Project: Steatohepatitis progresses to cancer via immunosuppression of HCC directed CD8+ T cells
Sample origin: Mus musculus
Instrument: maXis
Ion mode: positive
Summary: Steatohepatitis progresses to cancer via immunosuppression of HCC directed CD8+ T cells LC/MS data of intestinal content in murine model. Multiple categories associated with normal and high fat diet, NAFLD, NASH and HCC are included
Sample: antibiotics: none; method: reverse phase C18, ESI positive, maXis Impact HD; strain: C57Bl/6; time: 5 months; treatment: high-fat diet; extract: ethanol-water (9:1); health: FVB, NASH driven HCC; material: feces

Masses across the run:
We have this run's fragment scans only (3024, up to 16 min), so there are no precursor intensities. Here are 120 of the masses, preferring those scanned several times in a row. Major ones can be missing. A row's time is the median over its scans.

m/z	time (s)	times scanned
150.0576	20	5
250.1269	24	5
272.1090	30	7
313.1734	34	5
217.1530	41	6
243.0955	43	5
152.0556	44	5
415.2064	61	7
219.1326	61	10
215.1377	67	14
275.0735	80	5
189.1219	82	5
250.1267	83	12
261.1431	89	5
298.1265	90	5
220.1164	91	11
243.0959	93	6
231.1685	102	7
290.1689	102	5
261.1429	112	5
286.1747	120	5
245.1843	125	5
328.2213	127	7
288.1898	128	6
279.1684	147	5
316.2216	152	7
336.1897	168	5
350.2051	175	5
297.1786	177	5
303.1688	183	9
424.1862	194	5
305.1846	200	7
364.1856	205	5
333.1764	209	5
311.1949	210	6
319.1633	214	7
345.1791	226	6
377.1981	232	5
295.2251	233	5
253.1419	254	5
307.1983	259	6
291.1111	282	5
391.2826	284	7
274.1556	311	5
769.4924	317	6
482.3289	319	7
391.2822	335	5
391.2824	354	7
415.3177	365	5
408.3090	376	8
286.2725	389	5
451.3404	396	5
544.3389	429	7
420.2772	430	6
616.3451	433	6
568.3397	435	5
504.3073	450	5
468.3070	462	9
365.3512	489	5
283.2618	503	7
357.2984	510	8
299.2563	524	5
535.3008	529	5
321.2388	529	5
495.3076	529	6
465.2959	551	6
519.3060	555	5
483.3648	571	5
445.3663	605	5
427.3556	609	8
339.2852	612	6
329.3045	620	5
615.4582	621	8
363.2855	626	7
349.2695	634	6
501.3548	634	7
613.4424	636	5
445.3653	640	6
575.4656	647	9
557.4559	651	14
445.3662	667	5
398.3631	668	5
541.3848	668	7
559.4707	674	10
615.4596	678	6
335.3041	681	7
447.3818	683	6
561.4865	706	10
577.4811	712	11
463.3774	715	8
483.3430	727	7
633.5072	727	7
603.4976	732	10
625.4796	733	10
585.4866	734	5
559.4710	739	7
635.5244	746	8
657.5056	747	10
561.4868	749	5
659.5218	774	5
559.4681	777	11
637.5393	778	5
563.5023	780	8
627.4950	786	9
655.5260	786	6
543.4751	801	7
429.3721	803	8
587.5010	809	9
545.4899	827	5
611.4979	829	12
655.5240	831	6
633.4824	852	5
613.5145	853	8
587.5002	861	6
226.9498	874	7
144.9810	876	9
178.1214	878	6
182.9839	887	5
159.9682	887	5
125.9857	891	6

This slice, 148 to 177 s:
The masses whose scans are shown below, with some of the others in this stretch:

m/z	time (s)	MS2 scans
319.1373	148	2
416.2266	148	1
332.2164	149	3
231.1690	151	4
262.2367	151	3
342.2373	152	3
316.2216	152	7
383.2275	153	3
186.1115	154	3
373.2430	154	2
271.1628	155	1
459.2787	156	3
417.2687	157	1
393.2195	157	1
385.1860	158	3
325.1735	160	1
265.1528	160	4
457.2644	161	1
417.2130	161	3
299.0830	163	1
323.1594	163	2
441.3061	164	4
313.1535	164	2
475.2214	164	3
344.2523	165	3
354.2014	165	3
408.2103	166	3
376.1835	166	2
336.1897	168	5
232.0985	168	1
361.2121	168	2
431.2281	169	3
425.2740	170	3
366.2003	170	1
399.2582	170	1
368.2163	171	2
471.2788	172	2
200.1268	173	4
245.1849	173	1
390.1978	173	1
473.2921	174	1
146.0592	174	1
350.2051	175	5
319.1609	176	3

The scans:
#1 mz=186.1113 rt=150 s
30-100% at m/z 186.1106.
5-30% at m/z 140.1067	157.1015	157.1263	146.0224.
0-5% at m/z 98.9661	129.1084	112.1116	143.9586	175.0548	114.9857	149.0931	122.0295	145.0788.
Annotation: C9H16NO3+; most likely C9H15NO3 as [M+H]+. No structure assigned.

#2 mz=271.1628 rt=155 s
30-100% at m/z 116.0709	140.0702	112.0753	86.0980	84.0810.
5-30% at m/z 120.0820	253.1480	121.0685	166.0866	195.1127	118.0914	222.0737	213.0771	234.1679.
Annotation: Best ion formula, uncertain: C13H23N2O4+. A better scan would help confirm this.

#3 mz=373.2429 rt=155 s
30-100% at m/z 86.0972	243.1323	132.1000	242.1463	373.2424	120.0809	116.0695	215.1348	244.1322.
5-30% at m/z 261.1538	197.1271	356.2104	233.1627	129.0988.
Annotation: C17H33N4O5+; most likely C17H32N4O5 as [M+H]+. No structure assigned. Estimated probability 0.95.
Peaks: m/z 86.0972 C5H12N+; m/z 116.0695 C5H10NO2+; m/z 120.0809 C8H10N+; m/z 197.1271 C10H17N2O2+; m/z 233.1627 C14H21N2O+; m/z 243.1323 C11H19N2O4+; m/z 244.1322 C15H18NO2+; m/z 261.1538 C10H21N4O4+; m/z 373.2424 C17H33N4O5+ precursor

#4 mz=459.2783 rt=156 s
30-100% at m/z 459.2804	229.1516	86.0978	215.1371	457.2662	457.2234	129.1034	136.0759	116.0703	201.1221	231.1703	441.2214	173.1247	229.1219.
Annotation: Small ions: 116.0703 C5H10NO2+.

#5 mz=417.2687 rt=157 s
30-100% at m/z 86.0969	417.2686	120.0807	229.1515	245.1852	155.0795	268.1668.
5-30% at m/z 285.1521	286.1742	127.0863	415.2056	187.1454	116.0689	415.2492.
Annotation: Best ion formula, uncertain: C19H37N4O6+. A better scan would help confirm this. Estimated probability 0.75.
Peaks: m/z 86.0969 C5H12N+; m/z 120.0807 C8H10N+; m/z 127.0863 C6H11N2O+; m/z 155.0795 C7H11N2O2+; m/z 245.1852 C12H25N2O3+; m/z 285.1521 C12H21N4O4+; m/z 286.1742 C13H24N3O4+; m/z 417.2686 C19H37N4O6+ precursor

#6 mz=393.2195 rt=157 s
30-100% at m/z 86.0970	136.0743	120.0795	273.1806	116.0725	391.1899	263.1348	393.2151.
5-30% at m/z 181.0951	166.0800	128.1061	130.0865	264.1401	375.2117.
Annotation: Small ions: 86.0970 C5H12N+.

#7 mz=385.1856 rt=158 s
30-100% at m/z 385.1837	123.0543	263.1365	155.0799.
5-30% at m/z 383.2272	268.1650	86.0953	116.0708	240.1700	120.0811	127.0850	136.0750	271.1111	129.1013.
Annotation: Ranked ion formulas (unconfirmed): C20H25N4O4+, score 0.32. Small ions: 120.0811 C8H10N+, 116.0708 C5H10NO2+, 86.0953 C5H12N+.

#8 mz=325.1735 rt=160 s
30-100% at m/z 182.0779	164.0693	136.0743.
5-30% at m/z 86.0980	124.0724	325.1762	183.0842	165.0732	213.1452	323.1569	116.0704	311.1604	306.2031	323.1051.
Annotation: Best ion formula, uncertain: C16H25N2O5+. A better scan would help confirm this. Much of the strong signal is not assigned to this ion.

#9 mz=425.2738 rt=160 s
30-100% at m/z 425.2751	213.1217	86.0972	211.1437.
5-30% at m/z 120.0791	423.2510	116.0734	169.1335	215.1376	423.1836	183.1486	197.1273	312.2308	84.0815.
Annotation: C21H37N4O5+; most likely C21H36N4O5 as [M+H]+. No structure assigned. A better scan would help confirm this. Estimated probability 0.73.
Peaks: m/z 84.0815 C5H10N+; m/z 86.0972 C5H12N+; m/z 120.0791 C8H10N+; m/z 169.1335 C9H17N2O+; m/z 183.1486 C10H19N2O+; m/z 197.1273 C10H17N2O2+; m/z 211.1437 C11H19N2O2+; m/z 213.1217 C10H17N2O3+; m/z 215.1376 C10H19N2O3+; m/z 425.2751 C21H37N4O5+ precursor

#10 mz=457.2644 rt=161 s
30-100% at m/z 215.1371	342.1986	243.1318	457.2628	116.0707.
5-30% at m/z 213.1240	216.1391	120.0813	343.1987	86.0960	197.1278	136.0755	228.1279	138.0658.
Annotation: C21H37N4O7+; most likely C21H36N4O7 as [M+H]+. No structure assigned. Estimated probability 0.95. Likely class: Carboxylic acids and derivatives.
Possible structures for C21H36N4O7 [M+H]+ (probability): CC(C)CC(NC(=O)C(N)CCC(=O)O)C(=O)NC(C(=O)N1CCCC1C(=O)O)C(C)C (in silico): 0.07; CCC(C)C(NC(=O)C(N)CCC(=O)O)C(=O)NC(C(=O)N1CCCC1C(=O)O)C(C)C (in silico): 0.06; other: 0.87
Peaks: m/z 86.0960 C5H12N+; m/z 116.0707 C5H10NO2+; m/z 120.0813 C8H10N+; m/z 136.0755 C8H10NO+; m/z 138.0658 C6H8N3O+; m/z 197.1278 C10H17N2O2+; m/z 213.1240 C10H17N2O3+; m/z 215.1371 C10H19N2O3+; m/z 243.1318 C11H19N2O4+; m/z 342.1986 C16H28N3O5+; m/z 457.2628 C21H37N4O7+ precursor

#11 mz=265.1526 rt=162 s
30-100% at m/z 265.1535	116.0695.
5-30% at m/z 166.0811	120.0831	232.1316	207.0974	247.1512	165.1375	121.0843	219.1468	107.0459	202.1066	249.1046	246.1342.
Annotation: Best ion formula, uncertain: C14H21N2O3+. A better scan would help confirm this.

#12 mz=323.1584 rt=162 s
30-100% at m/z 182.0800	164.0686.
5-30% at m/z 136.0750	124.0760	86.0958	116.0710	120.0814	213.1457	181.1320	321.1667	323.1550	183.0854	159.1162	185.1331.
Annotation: Best ion formula, uncertain: C16H23N2O5+. A better scan would help confirm this. Estimated probability 0.76.
Peaks: m/z 86.0958 C5H12N+; m/z 116.0710 C5H10NO2+; m/z 120.0814 C8H10N+; m/z 124.0760 C7H10NO+; m/z 136.0750 C8H10NO+; m/z 159.1162 C12H15+; m/z 164.0686 C9H10NO2+; m/z 181.1320 C10H17N2O+; m/z 182.0800 C9H12NO3+; m/z 185.1331 C14H17+; m/z 213.1457 C12H21O3+; m/z 323.1550 C16H23N2O5+ precursor

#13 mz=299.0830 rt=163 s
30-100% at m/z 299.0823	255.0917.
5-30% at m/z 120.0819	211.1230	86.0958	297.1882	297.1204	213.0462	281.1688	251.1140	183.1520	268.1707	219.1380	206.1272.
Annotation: Precursor loses CO2 to 255.0917. Small ions: 86.0958 C5H12N+.

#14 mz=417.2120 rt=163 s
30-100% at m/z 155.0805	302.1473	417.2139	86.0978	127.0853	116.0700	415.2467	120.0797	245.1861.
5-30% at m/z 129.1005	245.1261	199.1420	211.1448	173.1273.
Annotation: Best ion formula, uncertain: C21H29N4O5+. A better scan would help confirm this. Estimated probability 0.71.
Possible structures for C21H28N4O5 [M+H]+ (probability): NC(Cc1ccccc1)C(=O)N1CCCC1C(=O)NCC(=O)N1CCCC1C(=O)O: 0.19; O=C(O)CNC(=O)C1CCCN1C(=O)C(Cc1ccccc1)NC(=O)C1CCCN1: 0.05; other: 0.76
Peaks: m/z 116.0700 C5H10NO2+; m/z 120.0797 C8H10N+; m/z 127.0853 C6H11N2O+; m/z 129.1005 C6H13N2O+; m/z 155.0805 C7H11N2O2+; m/z 173.1273 C8H17N2O2+; m/z 199.1420 C10H19N2O2+; m/z 211.1448 C11H19N2O2+; m/z 245.1261 C14H17N2O2+; m/z 302.1473 C16H20N3O3+; m/z 417.2139 C21H29N4O5+ precursor

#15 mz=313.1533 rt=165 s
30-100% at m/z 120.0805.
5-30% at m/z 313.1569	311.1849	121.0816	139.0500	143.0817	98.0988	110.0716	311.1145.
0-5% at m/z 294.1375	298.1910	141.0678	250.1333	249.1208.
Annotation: [M+H]+ of C18H20N2O3; a weak lead is Phe-Phe, NC(Cc1ccccc1)C(=O)NC(Cc1ccccc1)C(=O)O or something close to it. Estimated probability 0.57. Likely class: Carboxylic acids and derivatives.
Peaks: m/z 120.0805 C8H10N+; m/z 139.0500 C6H7N2O2+; m/z 141.0678 C11H9+; m/z 143.0817 C6H11N2O2+; m/z 249.1208 C13H17N2O3+ (loss of C5H4); m/z 313.1569 C18H21N2O3+ precursor

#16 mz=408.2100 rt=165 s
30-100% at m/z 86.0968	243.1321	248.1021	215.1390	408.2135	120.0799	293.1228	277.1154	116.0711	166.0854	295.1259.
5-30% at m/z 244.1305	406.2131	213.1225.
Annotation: Best ion formula, uncertain: C20H30N3O6+. Estimated probability 0.58.
Possible structures for C20H29N3O6 [M+H]+ (probability): Ile-Glu-Phe, CCC(C)C(N)C(=O)NC(CCC(=O)O)C(=O)NC(Cc1ccccc1)C(=O)O: 0.37; other: 0.63
Peaks: m/z 86.0968 C5H12N+; m/z 116.0711 C5H10NO2+; m/z 120.0799 C8H10N+; m/z 166.0854 C9H12NO2+; m/z 213.1225 C10H17N2O3+; m/z 215.1390 C10H19N2O3+; m/z 243.1321 C11H19N2O4+; m/z 244.1305 C15H18NO2+; m/z 248.1021 C12H14N3O3+; m/z 277.1154 C14H17N2O4+; m/z 295.1259 C14H19N2O5+; m/z 408.2135 C20H30N3O6+ precursor

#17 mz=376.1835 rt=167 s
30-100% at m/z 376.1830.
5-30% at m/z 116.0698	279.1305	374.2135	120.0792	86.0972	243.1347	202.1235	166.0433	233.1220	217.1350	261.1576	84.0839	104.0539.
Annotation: Best ion formula, uncertain: C19H26N3O5+. A better scan would help confirm this. Estimated probability 0.71.
Peaks: m/z 86.0972 C5H12N+; m/z 116.0698 C5H10NO2+; m/z 120.0792 C8H10N+; m/z 202.1235 C13H16NO+; m/z 261.1576 C15H21N2O2+; m/z 279.1305 C14H19N2O4+ (loss of C5H7NO); m/z 376.1830 C19H26N3O5+ precursor

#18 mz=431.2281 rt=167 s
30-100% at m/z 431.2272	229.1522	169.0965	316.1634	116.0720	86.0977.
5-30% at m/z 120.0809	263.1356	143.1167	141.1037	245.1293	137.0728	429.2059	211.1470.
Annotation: Best ion formula, uncertain: C22H31N4O5+. A better scan would help confirm this. Estimated probability 0.78.
Peaks: m/z 120.0809 C8H10N+; m/z 143.1167 C7H15N2O+; m/z 169.0965 C8H13N2O2+; m/z 211.1470 C16H19+; m/z 229.1522 C11H21N2O3+; m/z 316.1634 C17H22N3O3+; m/z 431.2272 C22H31N4O5+ precursor

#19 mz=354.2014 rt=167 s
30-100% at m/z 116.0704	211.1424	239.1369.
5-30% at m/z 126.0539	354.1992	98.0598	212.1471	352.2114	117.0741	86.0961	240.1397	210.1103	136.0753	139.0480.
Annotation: C17H28N3O5+; most likely C17H27N3O5 as [M+H]+. No structure assigned. Estimated probability 0.95. Likely class: Carboxylic acids and derivatives.
Possible structures for C17H27N3O5 [M+H]+ (probability): CCC(C)C(NC(=O)C1CCCN1C=O)C(=O)N1CCCC1C(=O)O (in silico): 0.12; CC(C)CC(NC(=O)C1CCCN1C=O)C(=O)N1CCCC1C(=O)O (in silico): 0.06; other: 0.82
Peaks: m/z 86.0961 C5H12N+; m/z 98.0598 C5H8NO+; m/z 116.0704 C5H10NO2+; m/z 126.0539 C6H8NO2+; m/z 136.0753 C8H10NO+; m/z 210.1103 C11H16NO3+; m/z 211.1424 C11H19N2O2+; m/z 239.1369 C12H19N2O3+; m/z 354.1992 C17H28N3O5+ precursor

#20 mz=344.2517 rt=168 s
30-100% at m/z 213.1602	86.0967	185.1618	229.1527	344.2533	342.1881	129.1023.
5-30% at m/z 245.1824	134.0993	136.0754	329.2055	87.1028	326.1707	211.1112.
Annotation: C17H34N3O4+; most likely C17H33N3O4 as [M+H]+. No structure assigned. A better scan would help confirm this. Estimated probability 0.71.
Possible structures for C17H33N3O4 [M+H]+ (probability): Ile-Val-Ile, CCC(C)C(N)C(=O)NC(C(=O)NC(C(=O)O)C(C)CC)C(C)C: 0.15; Leu-Val-Ile, CCC(C)C(NC(=O)C(NC(=O)C(N)CC(C)C)C(C)C)C(=O)O: 0.06; Leu-Val-Leu, CC(C)CC(N)C(=O)NC(C(=O)NC(CC(C)C)C(=O)O)C(C)C: 0.04; Val-Ile-Ile, CCC(C)C(NC(=O)C(NC(=O)C(N)C(C)C)C(C)CC)C(=O)O: 0.04; Ile-Val-Leu, CCC(C)C(N)C(=O)NC(C(=O)NC(CC(C)C)C(=O)O)C(C)C: 0.04; other: 0.67
Peaks: m/z 86.0967 C5H12N+; m/z 129.1023 C6H13N2O+; m/z 136.0754 C8H10NO+; m/z 213.1602 C11H21N2O2+; m/z 229.1527 C11H21N2O3+; m/z 344.2533 C17H34N3O4+ precursor

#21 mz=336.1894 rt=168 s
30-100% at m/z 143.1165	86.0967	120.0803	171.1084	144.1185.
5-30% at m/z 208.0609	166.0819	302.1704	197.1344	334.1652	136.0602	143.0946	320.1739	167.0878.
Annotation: Best ion formula, uncertain: C17H26N3O4+. Estimated probability 0.56.
Possible structures for C17H25N3O4 [M+H]+ (probability): Gly-Leu-Phe, CC(C)CC(NC(=O)CN)C(=O)NC(Cc1ccccc1)C(=O)O: 0.29; Leu-Gly-Phe, CC(C)CC(N)C(=O)NCC(=O)NC(Cc1ccccc1)C(=O)O: 0.07; Gly-Ile-Phe, CCC(C)C(NC(=O)CN)C(=O)NC(Cc1ccccc1)C(=O)O: 0.05; other: 0.59
Peaks: m/z 86.0967 C5H12N+; m/z 120.0803 C8H10N+; m/z 136.0602 C4H10NO4+; m/z 143.1165 C7H15N2O+; m/z 166.0819 C4H12N3O4+; m/z 208.0609 C10H10NO4+

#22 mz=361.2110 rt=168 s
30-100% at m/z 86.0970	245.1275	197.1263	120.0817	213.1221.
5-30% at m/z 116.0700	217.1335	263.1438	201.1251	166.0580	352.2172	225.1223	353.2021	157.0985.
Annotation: Best ion formula, uncertain: C20H29N2O4+. Estimated probability 0.58.
Peaks: m/z 86.0970 C5H12N+; m/z 116.0700 C5H10NO2+; m/z 120.0817 C8H10N+; m/z 197.1263 C10H17N2O2+; m/z 201.1251 C14H17O+; m/z 213.1221 C10H17N2O3+; m/z 217.1335 C13H17N2O+; m/z 225.1223 C11H17N2O3+; m/z 245.1275 C14H17N2O2+; m/z 263.1438 C19H19O+

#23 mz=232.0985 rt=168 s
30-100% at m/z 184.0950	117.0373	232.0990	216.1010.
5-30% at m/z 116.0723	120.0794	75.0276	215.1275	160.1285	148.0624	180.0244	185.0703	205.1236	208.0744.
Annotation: Ion formula C10H18NO3S+; adduct and structure open. A better scan would help confirm this.

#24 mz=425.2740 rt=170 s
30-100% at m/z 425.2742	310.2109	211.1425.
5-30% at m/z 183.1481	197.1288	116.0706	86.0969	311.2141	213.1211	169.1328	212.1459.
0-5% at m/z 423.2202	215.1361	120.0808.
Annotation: C21H37N4O5+; most likely C21H36N4O5 as [M+H]+. No structure assigned. Estimated probability 0.98.
Possible structures for C21H36N4O5 [M+H]+ (probability): CC(C)CC(N)C(=O)N1CCCC1C(=O)NC(C(=O)N1CCCC1C(=O)O)C(C)C (in silico): 0.07; CCC(C)C(N)C(=O)N1CCCC1C(=O)NC(C(=O)N1CCCC1C(=O)O)C(C)C (in silico): 0.05; other: 0.88
Peaks: m/z 86.0969 C5H12N+; m/z 116.0706 C5H10NO2+; m/z 120.0808 C8H10N+; m/z 169.1328 C9H17N2O+; m/z 183.1481 C10H19N2O+; m/z 197.1288 C10H17N2O2+; m/z 211.1425 C11H19N2O2+; m/z 213.1211 C10H17N2O3+; m/z 310.2109 C16H28N3O3+; m/z 425.2742 C21H37N4O5+ precursor

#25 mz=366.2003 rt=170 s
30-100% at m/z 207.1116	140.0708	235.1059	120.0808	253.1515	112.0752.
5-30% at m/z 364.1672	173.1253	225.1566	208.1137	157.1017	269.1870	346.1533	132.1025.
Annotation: [M+H]+ of C18H27N3O5; a weak lead is Ser-Phe-Leu, CC(C)CC(NC(=O)C(Cc1ccccc1)NC(=O)C(N)CO)C(=O)O or something close to it. Estimated probability 0.51.
Possible structures for C18H27N3O5 [M+H]+ (probability): Ser-Phe-Leu, CC(C)CC(NC(=O)C(Cc1ccccc1)NC(=O)C(N)CO)C(=O)O: 0.17; Ser-Phe-Ile, CCC(C)C(NC(=O)C(Cc1ccccc1)NC(=O)C(N)CO)C(=O)O: 0.13; other: 0.70
Peaks: m/z 112.0752 C6H10NO+; m/z 120.0808 C8H10N+; m/z 132.1025 C6H14NO2+; m/z 140.0708 C7H10NO2+; m/z 157.1017 C12H13+; m/z 207.1116 C11H15N2O2+; m/z 235.1059 C12H15N2O3+; m/z 253.1515 C13H21N2O3+

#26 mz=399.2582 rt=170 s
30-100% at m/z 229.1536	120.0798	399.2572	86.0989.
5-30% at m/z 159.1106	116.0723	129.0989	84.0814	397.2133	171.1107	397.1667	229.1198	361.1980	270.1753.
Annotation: C19H35N4O5+; most likely C19H34N4O5 as [M+H]+. No structure assigned. Estimated probability 0.93. Likely class: Polypeptides. A better scan would help confirm this.
Peaks: m/z 84.0814 C5H10N+; m/z 120.0798 C8H10N+; m/z 171.1107 C8H15N2O2+; m/z 229.1536 C11H21N2O3+; m/z 399.2572 C19H35N4O5+ precursor

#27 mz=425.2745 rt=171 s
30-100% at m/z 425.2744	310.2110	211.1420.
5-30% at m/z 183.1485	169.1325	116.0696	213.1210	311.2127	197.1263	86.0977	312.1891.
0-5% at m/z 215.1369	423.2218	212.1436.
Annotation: C21H37N4O5+; most likely C21H36N4O5 as [M+H]+. No structure assigned. Estimated probability 0.98.
Possible structures for C21H36N4O5 [M+H]+ (probability): CC(C)CC(N)C(=O)N1CCCC1C(=O)NC(C(=O)N1CCCC1C(=O)O)C(C)C (in silico): 0.07; CCC(C)C(N)C(=O)N1CCCC1C(=O)NC(C(=O)N1CCCC1C(=O)O)C(C)C (in silico): 0.05; other: 0.88
Peaks: m/z 116.0696 C5H10NO2+; m/z 169.1325 C9H17N2O+; m/z 183.1485 C10H19N2O+; m/z 197.1263 C10H17N2O2+; m/z 211.1420 C11H19N2O2+; m/z 213.1210 C10H17N2O3+; m/z 215.1369 C10H19N2O3+; m/z 310.2110 C16H28N3O3+; m/z 312.1891 C15H26N3O4+; m/z 425.2744 C21H37N4O5+ precursor

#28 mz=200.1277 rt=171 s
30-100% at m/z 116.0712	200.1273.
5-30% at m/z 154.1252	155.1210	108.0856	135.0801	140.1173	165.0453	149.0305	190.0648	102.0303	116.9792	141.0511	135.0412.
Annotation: C10H18NO3+; most likely C10H17NO3 as [M+H]+. No structure assigned. Estimated probability 0.95.
Peaks: m/z 116.0712 C5H10NO2+ (loss of C5H8O); m/z 135.0801 C9H11O+; m/z 200.1273 C10H18NO3+ precursor

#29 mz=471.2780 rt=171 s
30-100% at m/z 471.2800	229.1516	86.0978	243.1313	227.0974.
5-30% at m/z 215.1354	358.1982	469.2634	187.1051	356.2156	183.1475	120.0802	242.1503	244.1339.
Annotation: Best ion formula, uncertain: C22H39N4O7+. A better scan would help confirm this. Estimated probability 0.75.
Peaks: m/z 120.0802 C8H10N+; m/z 183.1475 C10H19N2O+; m/z 227.0974 C5H15N4O6+; m/z 229.1516 C11H21N2O3+; m/z 243.1313 C11H19N2O4+; m/z 356.2156 C17H30N3O5+; m/z 471.2800 C22H39N4O7+ precursor

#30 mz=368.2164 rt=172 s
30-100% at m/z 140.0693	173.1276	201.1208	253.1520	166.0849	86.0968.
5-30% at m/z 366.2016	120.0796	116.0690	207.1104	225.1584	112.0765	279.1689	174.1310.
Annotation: C18H30N3O5+; most likely C18H29N3O5 as [M+H]+. No structure assigned. Estimated probability 0.90. Likely class: Polypeptides.
Possible structures for C18H29N3O5 [M+H]+ (probability): CCC(C)C(NC(=O)C1CCCN1C(C)=O)C(=O)N1CCCC1C(=O)O (in silico): 0.13; CC(=O)N1CCCC1C(=O)NC(CC(C)C)C(=O)N1CCCC1C(=O)O (in silico): 0.06; other: 0.81
Peaks: m/z 86.0968 C5H12N+; m/z 112.0765 C6H10NO+; m/z 116.0690 C5H10NO2+; m/z 120.0796 C8H10N+; m/z 140.0693 C7H10NO2+; m/z 166.0849 C9H12NO2+; m/z 173.1276 C8H17N2O2+; m/z 201.1208 C9H17N2O3+; m/z 207.1104 C11H15N2O2+; m/z 225.1584 C12H21N2O2+; m/z 253.1520 C13H21N2O3+; m/z 279.1689 C15H23N2O3+ (loss of C3H7NO2)

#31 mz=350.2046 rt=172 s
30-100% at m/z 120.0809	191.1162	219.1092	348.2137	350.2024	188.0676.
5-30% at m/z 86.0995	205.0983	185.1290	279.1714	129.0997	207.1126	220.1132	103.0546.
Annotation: Ion formula C18H28N3O4+; adduct and structure open. A better scan would help confirm this.

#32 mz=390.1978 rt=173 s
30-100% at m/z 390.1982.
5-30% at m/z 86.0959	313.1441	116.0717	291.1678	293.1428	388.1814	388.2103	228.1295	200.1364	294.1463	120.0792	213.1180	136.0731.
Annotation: Appears at about the same time as scan 30, and the two masses fit one molecule, C18H29N3O5, as [M+H]+ there and [M+Na]+ here. Without that clue: Small ions: 86.0959 C5H12N+.

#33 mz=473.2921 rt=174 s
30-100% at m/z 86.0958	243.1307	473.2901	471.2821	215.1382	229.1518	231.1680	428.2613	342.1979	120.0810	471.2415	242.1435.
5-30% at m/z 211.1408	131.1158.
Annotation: Best ion formula, uncertain: C22H41N4O7+. A better scan would help confirm this. Estimated probability 0.57.
Peaks: m/z 86.0958 C5H12N+; m/z 120.0810 C8H10N+; m/z 211.1408 C6H19N4O4+; m/z 215.1382 C10H19N2O3+; m/z 229.1518 C11H21N2O3+; m/z 231.1680 C11H23N2O3+; m/z 342.1979 C16H28N3O5+; m/z 473.2901 C22H41N4O7+ precursor

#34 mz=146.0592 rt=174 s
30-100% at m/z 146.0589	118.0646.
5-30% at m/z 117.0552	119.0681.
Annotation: Ion formula C9H8NO+; adduct and structure open. A better scan would help confirm this. Estimated probability 0.97.
Peaks: m/z 118.0646 C8H8N+ (loss of CO); m/z 146.0589 C9H8NO+ precursor

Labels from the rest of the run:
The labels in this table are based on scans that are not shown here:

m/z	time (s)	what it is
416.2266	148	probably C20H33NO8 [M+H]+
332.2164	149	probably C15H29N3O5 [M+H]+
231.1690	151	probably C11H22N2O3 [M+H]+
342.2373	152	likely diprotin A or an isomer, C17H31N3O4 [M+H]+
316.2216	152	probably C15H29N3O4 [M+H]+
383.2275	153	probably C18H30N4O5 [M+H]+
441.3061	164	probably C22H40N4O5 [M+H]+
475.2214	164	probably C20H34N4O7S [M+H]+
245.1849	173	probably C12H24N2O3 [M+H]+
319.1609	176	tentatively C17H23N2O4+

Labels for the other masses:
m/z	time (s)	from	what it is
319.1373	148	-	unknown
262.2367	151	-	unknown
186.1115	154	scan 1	probably C9H15NO3 [M+H]+
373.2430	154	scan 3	probably C17H32N4O5 [M+H]+
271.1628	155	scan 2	tentatively C13H23N2O4+
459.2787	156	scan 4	unknown
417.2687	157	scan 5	tentatively C19H37N4O6+
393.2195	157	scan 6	unknown
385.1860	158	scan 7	unknown
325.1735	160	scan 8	tentatively C16H25N2O5+ (the spectrum may be mixed)
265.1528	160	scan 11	tentatively C14H21N2O3+
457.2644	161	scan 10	probably C21H36N4O7 [M+H]+
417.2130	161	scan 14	tentatively C21H29N4O5+
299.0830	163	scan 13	unknown
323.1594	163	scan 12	tentatively C16H23N2O5+
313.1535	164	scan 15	tentatively Phe-Phe or an isomer, C18H20N2O3 [M+H]+
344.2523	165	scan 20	probably C17H33N3O4 [M+H]+
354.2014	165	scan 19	probably C17H27N3O5 [M+H]+
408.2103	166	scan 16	tentatively C20H30N3O6+
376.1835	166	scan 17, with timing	tentatively C19H26N3O5+, though it may just be [M+Na]+ of the molecule that gives 354.2014 (C17H27N3O5)
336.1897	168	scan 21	tentatively C17H26N3O4+
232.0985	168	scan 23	probably C10H18NO3S+
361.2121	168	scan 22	tentatively C20H29N2O4+
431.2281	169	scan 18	tentatively C22H31N4O5+
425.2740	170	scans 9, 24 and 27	probably C21H36N4O5 [M+H]+
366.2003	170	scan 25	tentatively Ser-Phe-Leu or an isomer, C18H27N3O5 [M+H]+
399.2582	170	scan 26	probably C19H34N4O5 [M+H]+
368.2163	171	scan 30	probably C18H29N3O5 [M+H]+
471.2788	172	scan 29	tentatively C22H39N4O7+
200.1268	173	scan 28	probably C10H17NO3 [M+H]+
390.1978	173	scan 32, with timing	probably [M+Na]+ of the molecule that gives 368.2163 (C18H29N3O5)
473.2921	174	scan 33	tentatively C22H41N4O7+
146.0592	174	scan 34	probably C9H8NO+
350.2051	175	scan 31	probably C18H28N3O4+

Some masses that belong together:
- At 171 s, 2 masses probably come from one molecule, C18H29N3O5: 368.2163 [M+H]+ and 390.1978 [M+Na]+.